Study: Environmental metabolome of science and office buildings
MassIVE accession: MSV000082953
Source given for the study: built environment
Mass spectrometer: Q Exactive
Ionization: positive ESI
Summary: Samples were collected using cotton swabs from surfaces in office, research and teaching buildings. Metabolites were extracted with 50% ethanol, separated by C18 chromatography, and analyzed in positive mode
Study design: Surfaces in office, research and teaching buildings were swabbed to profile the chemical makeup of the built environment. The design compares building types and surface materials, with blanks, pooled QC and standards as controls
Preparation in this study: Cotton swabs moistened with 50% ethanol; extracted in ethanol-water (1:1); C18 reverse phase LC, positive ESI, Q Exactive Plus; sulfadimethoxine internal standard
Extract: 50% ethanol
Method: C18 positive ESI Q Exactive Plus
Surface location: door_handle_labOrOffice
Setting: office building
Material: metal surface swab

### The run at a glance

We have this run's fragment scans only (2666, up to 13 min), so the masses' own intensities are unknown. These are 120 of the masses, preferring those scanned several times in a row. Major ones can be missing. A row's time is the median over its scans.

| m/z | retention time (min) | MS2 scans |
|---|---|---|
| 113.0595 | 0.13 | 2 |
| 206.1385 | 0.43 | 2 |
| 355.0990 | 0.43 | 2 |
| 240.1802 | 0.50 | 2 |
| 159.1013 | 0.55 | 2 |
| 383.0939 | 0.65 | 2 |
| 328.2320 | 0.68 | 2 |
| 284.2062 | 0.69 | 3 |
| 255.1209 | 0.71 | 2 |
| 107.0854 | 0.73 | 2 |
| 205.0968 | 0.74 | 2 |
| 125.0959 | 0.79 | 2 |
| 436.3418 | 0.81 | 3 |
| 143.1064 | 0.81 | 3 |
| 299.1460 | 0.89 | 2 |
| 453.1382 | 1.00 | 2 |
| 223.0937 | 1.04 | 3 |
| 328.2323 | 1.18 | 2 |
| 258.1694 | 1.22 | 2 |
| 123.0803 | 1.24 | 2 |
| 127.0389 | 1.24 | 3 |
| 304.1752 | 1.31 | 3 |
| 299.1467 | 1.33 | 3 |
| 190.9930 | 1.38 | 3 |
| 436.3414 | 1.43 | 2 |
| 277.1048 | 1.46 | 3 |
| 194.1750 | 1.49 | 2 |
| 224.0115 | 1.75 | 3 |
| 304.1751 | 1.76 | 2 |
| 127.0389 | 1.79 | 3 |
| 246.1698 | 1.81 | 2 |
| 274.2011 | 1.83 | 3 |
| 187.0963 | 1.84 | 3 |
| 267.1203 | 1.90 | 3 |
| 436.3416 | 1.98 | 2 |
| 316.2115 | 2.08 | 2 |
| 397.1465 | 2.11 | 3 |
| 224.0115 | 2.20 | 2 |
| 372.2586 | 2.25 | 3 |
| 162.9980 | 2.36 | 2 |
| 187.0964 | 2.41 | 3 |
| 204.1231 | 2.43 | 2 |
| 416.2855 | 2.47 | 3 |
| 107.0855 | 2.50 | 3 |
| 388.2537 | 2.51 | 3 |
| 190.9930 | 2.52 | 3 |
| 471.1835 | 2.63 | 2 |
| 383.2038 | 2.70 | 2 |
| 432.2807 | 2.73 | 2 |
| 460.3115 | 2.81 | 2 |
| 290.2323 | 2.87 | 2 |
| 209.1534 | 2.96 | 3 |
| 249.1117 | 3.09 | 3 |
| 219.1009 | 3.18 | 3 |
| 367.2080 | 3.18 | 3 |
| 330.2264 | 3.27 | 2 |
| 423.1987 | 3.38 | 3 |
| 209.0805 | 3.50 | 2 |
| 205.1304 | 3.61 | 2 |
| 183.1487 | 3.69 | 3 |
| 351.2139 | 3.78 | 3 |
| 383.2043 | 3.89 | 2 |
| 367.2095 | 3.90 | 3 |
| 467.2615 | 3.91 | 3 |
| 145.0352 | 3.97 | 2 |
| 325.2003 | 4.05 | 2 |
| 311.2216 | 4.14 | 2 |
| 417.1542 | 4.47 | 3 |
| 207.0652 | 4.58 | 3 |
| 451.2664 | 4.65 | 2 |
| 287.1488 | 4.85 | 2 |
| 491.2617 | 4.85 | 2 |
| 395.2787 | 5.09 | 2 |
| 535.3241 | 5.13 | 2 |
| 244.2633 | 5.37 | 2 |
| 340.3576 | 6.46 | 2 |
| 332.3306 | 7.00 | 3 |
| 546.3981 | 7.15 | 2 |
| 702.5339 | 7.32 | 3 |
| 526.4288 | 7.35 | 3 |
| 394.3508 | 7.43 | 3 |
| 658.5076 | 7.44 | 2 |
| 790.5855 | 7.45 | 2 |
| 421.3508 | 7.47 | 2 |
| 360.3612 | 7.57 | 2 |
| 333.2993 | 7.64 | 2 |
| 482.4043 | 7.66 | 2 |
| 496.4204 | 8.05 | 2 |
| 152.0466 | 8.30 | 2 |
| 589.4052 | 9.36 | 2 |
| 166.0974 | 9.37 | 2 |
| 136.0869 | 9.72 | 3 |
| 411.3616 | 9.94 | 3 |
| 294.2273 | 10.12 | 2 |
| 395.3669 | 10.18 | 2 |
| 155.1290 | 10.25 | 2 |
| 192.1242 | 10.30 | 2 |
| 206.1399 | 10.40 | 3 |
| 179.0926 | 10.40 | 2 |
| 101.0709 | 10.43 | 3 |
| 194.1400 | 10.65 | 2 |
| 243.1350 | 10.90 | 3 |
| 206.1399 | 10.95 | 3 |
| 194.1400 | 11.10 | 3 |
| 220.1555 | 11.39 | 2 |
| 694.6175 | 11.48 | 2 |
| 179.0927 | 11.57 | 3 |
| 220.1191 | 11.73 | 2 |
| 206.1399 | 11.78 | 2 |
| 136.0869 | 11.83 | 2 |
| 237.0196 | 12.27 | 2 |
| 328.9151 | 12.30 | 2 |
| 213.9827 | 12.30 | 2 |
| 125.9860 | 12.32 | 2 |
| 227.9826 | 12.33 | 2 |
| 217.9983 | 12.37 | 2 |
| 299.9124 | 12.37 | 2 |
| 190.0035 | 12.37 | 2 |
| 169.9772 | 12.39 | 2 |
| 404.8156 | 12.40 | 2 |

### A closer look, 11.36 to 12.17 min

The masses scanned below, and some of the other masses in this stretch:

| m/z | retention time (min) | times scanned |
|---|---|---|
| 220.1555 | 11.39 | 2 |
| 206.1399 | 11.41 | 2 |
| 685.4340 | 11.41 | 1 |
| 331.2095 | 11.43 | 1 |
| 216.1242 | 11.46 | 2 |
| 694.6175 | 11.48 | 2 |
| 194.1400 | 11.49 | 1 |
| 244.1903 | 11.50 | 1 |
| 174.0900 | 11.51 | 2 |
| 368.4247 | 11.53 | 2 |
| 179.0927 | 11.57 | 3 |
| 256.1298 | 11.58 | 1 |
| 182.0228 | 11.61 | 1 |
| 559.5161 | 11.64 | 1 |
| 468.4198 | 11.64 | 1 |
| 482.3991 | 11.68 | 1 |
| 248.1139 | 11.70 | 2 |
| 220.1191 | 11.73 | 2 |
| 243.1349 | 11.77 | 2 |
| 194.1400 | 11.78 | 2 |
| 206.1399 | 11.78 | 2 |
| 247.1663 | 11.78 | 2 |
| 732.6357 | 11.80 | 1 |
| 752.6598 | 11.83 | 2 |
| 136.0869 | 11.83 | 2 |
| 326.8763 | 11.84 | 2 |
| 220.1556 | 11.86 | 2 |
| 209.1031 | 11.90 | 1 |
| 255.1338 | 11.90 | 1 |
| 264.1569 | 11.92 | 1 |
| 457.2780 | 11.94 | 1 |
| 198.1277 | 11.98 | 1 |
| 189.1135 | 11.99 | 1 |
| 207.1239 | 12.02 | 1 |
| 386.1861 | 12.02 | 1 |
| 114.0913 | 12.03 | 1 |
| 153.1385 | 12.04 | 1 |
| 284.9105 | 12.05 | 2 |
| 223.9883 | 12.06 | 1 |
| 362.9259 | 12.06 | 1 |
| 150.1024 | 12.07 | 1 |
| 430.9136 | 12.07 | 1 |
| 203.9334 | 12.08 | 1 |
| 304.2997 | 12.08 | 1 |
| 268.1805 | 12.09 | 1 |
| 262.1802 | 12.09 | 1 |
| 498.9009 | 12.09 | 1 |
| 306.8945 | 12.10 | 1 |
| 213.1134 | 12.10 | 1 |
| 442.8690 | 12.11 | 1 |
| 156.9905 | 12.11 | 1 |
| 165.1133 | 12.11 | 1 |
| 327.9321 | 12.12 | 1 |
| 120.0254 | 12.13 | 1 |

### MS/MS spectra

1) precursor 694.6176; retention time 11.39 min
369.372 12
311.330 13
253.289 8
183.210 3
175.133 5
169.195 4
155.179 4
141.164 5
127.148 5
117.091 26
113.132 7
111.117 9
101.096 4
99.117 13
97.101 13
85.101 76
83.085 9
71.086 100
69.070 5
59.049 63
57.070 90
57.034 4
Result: Likely formula C39H80O8 ([M+NH4]+, ion C39H84NO8+). Confidence 0.89.
Possible structures for C39H80O8 [M+NH4]+ (probability):
CCCCCCCCCCCCCCCCCCOCC(C)OCC(C)OCC(C)OCC(C)OCC(C)OCC(C)OCC(C)O (in silico), p=0.13
CCCCCCCCCCCCCCCCCCOC(C)COC(C)COC(C)COC(C)COC(C)COC(C)COC(C)CO, p=0.06
not listed, p=0.81
Fragment ions:
369.372: C24H49O2+
311.330: C21H43O+
253.289: C18H37+
175.133: C9H19O3+
169.195: C12H25+
141.164: C10H21+
127.148: C9H19+
117.091: C6H13O2+
113.132: C8H17+
111.117: C8H15+
101.096: C6H13O+
99.117: C7H15+
97.101: C7H13+
85.101: C6H13+
83.085: C6H11+
71.086: C5H11+
69.070: C5H9+
59.049: C3H7O+
57.070: C4H9+
57.034: C3H5O+

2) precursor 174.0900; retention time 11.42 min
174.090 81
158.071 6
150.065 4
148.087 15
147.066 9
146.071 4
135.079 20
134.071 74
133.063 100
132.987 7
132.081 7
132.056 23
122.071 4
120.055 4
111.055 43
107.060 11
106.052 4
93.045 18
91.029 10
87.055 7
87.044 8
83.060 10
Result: Fragments with one fitting formula: 134.071 C7H8N3+, 132.081 C9H10N+, 132.056 C7H6N3+, 107.060 C6H7N2+. Formula: undetermined. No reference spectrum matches.

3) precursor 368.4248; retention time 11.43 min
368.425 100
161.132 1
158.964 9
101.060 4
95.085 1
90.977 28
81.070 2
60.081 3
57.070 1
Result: Fragments with one fitting formula: 101.060 C5H9O2+, 81.070 C6H9+, 60.081 C3H10N+. Formula: undetermined. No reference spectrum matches.

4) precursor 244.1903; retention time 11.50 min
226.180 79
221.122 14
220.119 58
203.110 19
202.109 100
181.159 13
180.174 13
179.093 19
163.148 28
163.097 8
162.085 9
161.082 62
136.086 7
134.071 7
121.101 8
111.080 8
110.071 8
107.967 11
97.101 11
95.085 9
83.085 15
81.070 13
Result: Likely formula C13H25NO3 ([M+H]+, ion C13H26NO3+). Some main peaks are unassigned, so the spectrum may be mixed.

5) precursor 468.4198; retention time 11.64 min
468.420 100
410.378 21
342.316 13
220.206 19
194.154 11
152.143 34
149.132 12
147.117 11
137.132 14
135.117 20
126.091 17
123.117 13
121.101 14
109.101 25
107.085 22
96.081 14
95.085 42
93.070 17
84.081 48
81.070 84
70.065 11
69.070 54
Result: Likely formula C32H53NO ([M+H]+, ion C32H54NO+). Confidence 0.84.
Fragment ions:
468.420: C32H54NO+ (precursor)
410.378: C29H48N+ (C3H6O lost)
342.316: C24H40N+
220.206: C15H26N+
194.154: C12H20NO+
152.143: C10H18N+
149.132: C11H17+
147.117: C11H15+
137.132: C10H17+
135.117: C10H15+
126.091: C7H12NO+
123.117: C9H15+
121.101: C9H13+
109.101: C8H13+
107.085: C8H11+
96.081: C6H10N+
95.085: C7H11+
93.070: C7H9+
84.081: C5H10N+
81.070: C6H9+
70.065: C4H8N+
69.070: C5H9+

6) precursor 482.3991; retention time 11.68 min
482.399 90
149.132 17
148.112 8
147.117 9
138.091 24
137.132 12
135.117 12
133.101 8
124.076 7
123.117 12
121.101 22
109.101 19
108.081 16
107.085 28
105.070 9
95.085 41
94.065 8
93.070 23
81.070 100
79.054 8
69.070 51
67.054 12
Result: Level 4: C32H52NO2+.
Fragment ions:
482.399: C32H52NO2+ (precursor)
149.132: C11H17+
148.112: C10H14N+
147.117: C11H15+
138.091: C8H12NO+
137.132: C10H17+
135.117: C10H15+
133.101: C10H13+
124.076: C7H10NO+
123.117: C9H15+
121.101: C9H13+
109.101: C8H13+
108.081: C7H10N+
107.085: C8H11+
105.070: C8H9+
95.085: C7H11+
94.065: C6H8N+
93.070: C7H9+
81.070: C6H9+
79.054: C6H7+
69.070: C5H9+
67.054: C5H7+

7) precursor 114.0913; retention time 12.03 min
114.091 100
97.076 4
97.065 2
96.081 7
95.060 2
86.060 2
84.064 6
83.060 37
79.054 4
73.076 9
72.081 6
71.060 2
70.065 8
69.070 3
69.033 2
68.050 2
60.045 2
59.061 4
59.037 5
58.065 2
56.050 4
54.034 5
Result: Likely formula C6H11NO ([M+H]+, ion C6H12NO+).

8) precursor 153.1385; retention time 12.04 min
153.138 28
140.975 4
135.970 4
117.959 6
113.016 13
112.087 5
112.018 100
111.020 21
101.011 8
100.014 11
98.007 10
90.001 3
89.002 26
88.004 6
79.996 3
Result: Ion formula C9H17N2+; adduct and structure open. A better scan would help confirm this. Some main peaks are unassigned, so the spectrum may be mixed.

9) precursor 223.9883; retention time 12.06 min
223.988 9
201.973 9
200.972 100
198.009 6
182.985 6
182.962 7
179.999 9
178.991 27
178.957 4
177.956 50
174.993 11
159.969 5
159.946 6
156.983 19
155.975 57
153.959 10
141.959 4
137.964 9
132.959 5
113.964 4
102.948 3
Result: Reads as inorganic or metal-containing ion. Confidence 0.80.

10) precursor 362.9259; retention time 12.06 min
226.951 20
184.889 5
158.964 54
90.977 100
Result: Reads as salt cluster ion. Confidence 0.80.

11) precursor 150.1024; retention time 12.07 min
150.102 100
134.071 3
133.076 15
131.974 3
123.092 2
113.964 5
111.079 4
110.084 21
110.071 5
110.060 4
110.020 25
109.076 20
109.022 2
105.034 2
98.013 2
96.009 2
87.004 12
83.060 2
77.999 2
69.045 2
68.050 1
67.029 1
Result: Tentative composition C8H12N3+. Confidence 0.78.
Fragment ions:
150.102: C8H12N3+ (precursor)
134.071: C7H8N3+ (CH4 lost)
133.076: C8H9N2+ (NH3 lost)
123.092: C7H11N2+ (HCN lost)
110.071: C5H8N3+ (C3H4 lost)
109.076: C6H9N2+ (C2H3N lost)
83.060: C4H7N2+ (C4H5N lost)
69.045: C3H5N2+ (C5H7N lost)
68.050: C4H6N+ (C4H6N2 lost)
67.029: C3H3N2+ (C5H9N lost)

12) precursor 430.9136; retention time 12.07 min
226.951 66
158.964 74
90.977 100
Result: Reads as salt cluster ion. Confidence 0.84.

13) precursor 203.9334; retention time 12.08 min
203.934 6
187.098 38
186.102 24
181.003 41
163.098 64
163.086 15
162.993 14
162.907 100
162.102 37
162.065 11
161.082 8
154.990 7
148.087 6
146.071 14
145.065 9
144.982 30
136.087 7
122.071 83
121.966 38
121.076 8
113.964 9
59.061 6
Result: Formula: undetermined. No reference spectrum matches.

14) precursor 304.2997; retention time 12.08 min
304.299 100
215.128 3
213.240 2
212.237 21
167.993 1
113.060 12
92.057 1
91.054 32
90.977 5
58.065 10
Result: [M]+ of C21H38N; a weak lead is Benzododecinium, CCCCCCCCCCCC[N+](C)(C)Cc1ccccc1 or something close to it. Confidence 0.70.
Fragment ions:
304.299: C21H38N+ (precursor)
212.237: C14H30N+ (C7H8 lost)
91.054: C7H7+
58.065: C3H8N+

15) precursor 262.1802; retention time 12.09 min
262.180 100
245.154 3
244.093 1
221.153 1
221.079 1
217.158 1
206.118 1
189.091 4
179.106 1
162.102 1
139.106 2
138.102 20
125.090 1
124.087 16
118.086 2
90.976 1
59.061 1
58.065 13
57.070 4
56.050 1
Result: Ion formula C16H24NO2+; adduct and structure open. A better scan would help confirm this.

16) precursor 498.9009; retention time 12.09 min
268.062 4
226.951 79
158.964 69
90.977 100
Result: Reads as salt cluster ion. Confidence 0.96.

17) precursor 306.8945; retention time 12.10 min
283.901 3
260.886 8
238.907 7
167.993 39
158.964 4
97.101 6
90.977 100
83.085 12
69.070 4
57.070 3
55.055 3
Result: Reads as inorganic or metal-containing ion. A better scan would help confirm this. Confidence 0.78.

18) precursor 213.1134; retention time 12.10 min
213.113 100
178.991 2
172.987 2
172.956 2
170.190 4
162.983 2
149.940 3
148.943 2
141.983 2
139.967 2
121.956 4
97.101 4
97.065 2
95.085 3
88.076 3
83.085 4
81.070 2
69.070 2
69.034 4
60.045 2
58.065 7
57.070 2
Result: Fragments with one fitting formula: 97.101 C7H13+, 97.065 C6H9O+, 95.085 C7H11+, 83.085 C6H11+, 81.070 C6H9+, 69.070 C5H9+, 69.034 C4H5O+, 60.045 C2H6NO+, 58.065 C3H8N+, 57.070 C4H9+. Formula: undetermined. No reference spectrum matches.

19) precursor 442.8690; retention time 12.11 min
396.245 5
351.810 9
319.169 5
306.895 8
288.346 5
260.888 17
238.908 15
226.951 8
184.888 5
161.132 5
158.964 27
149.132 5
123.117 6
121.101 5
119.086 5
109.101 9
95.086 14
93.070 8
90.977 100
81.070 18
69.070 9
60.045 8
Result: Likely salt cluster ion: C2H5N2O14PNa4K+. Confidence 0.86.

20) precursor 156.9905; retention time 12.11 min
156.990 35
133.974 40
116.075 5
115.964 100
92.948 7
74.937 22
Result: Reads as inorganic or metal-containing ion. Confidence 0.80.

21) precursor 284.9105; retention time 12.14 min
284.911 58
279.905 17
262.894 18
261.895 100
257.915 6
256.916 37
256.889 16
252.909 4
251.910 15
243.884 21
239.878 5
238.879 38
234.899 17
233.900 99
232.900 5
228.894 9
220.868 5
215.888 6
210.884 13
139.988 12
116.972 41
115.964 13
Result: Reads as inorganic or metal-containing ion. Confidence 0.80.

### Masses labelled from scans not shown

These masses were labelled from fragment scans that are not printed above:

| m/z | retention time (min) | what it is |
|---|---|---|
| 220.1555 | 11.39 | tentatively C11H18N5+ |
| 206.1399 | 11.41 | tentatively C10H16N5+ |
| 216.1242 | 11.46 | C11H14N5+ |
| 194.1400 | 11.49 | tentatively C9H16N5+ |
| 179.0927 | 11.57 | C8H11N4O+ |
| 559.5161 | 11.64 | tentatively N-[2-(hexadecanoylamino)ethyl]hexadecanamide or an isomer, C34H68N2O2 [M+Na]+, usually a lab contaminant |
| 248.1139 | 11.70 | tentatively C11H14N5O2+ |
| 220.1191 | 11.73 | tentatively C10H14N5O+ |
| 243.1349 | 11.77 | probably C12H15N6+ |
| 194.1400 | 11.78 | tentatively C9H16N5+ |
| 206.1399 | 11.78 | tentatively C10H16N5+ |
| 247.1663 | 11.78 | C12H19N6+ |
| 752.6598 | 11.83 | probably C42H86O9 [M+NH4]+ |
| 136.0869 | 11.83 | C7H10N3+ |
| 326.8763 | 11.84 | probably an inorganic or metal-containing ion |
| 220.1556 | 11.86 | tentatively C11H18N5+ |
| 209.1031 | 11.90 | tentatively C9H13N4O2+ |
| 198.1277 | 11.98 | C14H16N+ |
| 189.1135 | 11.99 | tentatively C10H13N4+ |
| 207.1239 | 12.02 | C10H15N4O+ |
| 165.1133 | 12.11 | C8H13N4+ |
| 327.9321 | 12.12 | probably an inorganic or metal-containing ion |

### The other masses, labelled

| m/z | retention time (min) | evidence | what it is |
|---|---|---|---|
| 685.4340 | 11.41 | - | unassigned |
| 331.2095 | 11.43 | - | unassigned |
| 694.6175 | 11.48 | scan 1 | probably C39H80O8 [M+NH4]+ |
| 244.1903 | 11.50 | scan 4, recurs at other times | probably C13H25NO3 [M+H]+ (the spectrum may be mixed) (perhaps background, or a peak's tail) |
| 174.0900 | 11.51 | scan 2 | unassigned |
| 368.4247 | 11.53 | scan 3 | unassigned |
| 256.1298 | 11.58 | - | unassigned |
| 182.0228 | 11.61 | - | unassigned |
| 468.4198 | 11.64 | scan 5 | probably C32H53NO [M+H]+ |
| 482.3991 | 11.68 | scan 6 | C32H52NO2+ |
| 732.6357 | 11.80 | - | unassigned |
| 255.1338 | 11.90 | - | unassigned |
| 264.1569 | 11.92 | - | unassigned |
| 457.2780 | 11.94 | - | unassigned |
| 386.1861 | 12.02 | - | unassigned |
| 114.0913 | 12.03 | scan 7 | probably C6H11NO [M+H]+ |
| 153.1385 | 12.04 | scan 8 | probably C9H17N2+ (the spectrum may be mixed) |
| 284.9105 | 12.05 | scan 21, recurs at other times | probably an inorganic or metal-containing ion (perhaps background, or a peak's tail) |
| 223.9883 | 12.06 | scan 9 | probably an inorganic or metal-containing ion |
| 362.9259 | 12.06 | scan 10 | probably a salt cluster ion |
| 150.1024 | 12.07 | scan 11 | tentatively C8H12N3+ |
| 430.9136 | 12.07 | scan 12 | probably a salt cluster ion |
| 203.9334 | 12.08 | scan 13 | unassigned |
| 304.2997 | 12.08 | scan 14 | tentatively Benzododecinium or an isomer, C21H38N [M]+, usually a lab contaminant |
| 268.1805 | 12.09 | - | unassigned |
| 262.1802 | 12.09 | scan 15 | probably C16H24NO2+ |
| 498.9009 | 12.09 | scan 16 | probably a salt cluster ion |
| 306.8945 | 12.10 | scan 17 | probably an inorganic or metal-containing ion |
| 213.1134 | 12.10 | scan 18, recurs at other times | unassigned (perhaps background, or a peak's tail) |
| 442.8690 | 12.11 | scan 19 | probably a salt cluster ion |
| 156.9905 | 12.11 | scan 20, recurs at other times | probably an inorganic or metal-containing ion (perhaps background, or a peak's tail) |
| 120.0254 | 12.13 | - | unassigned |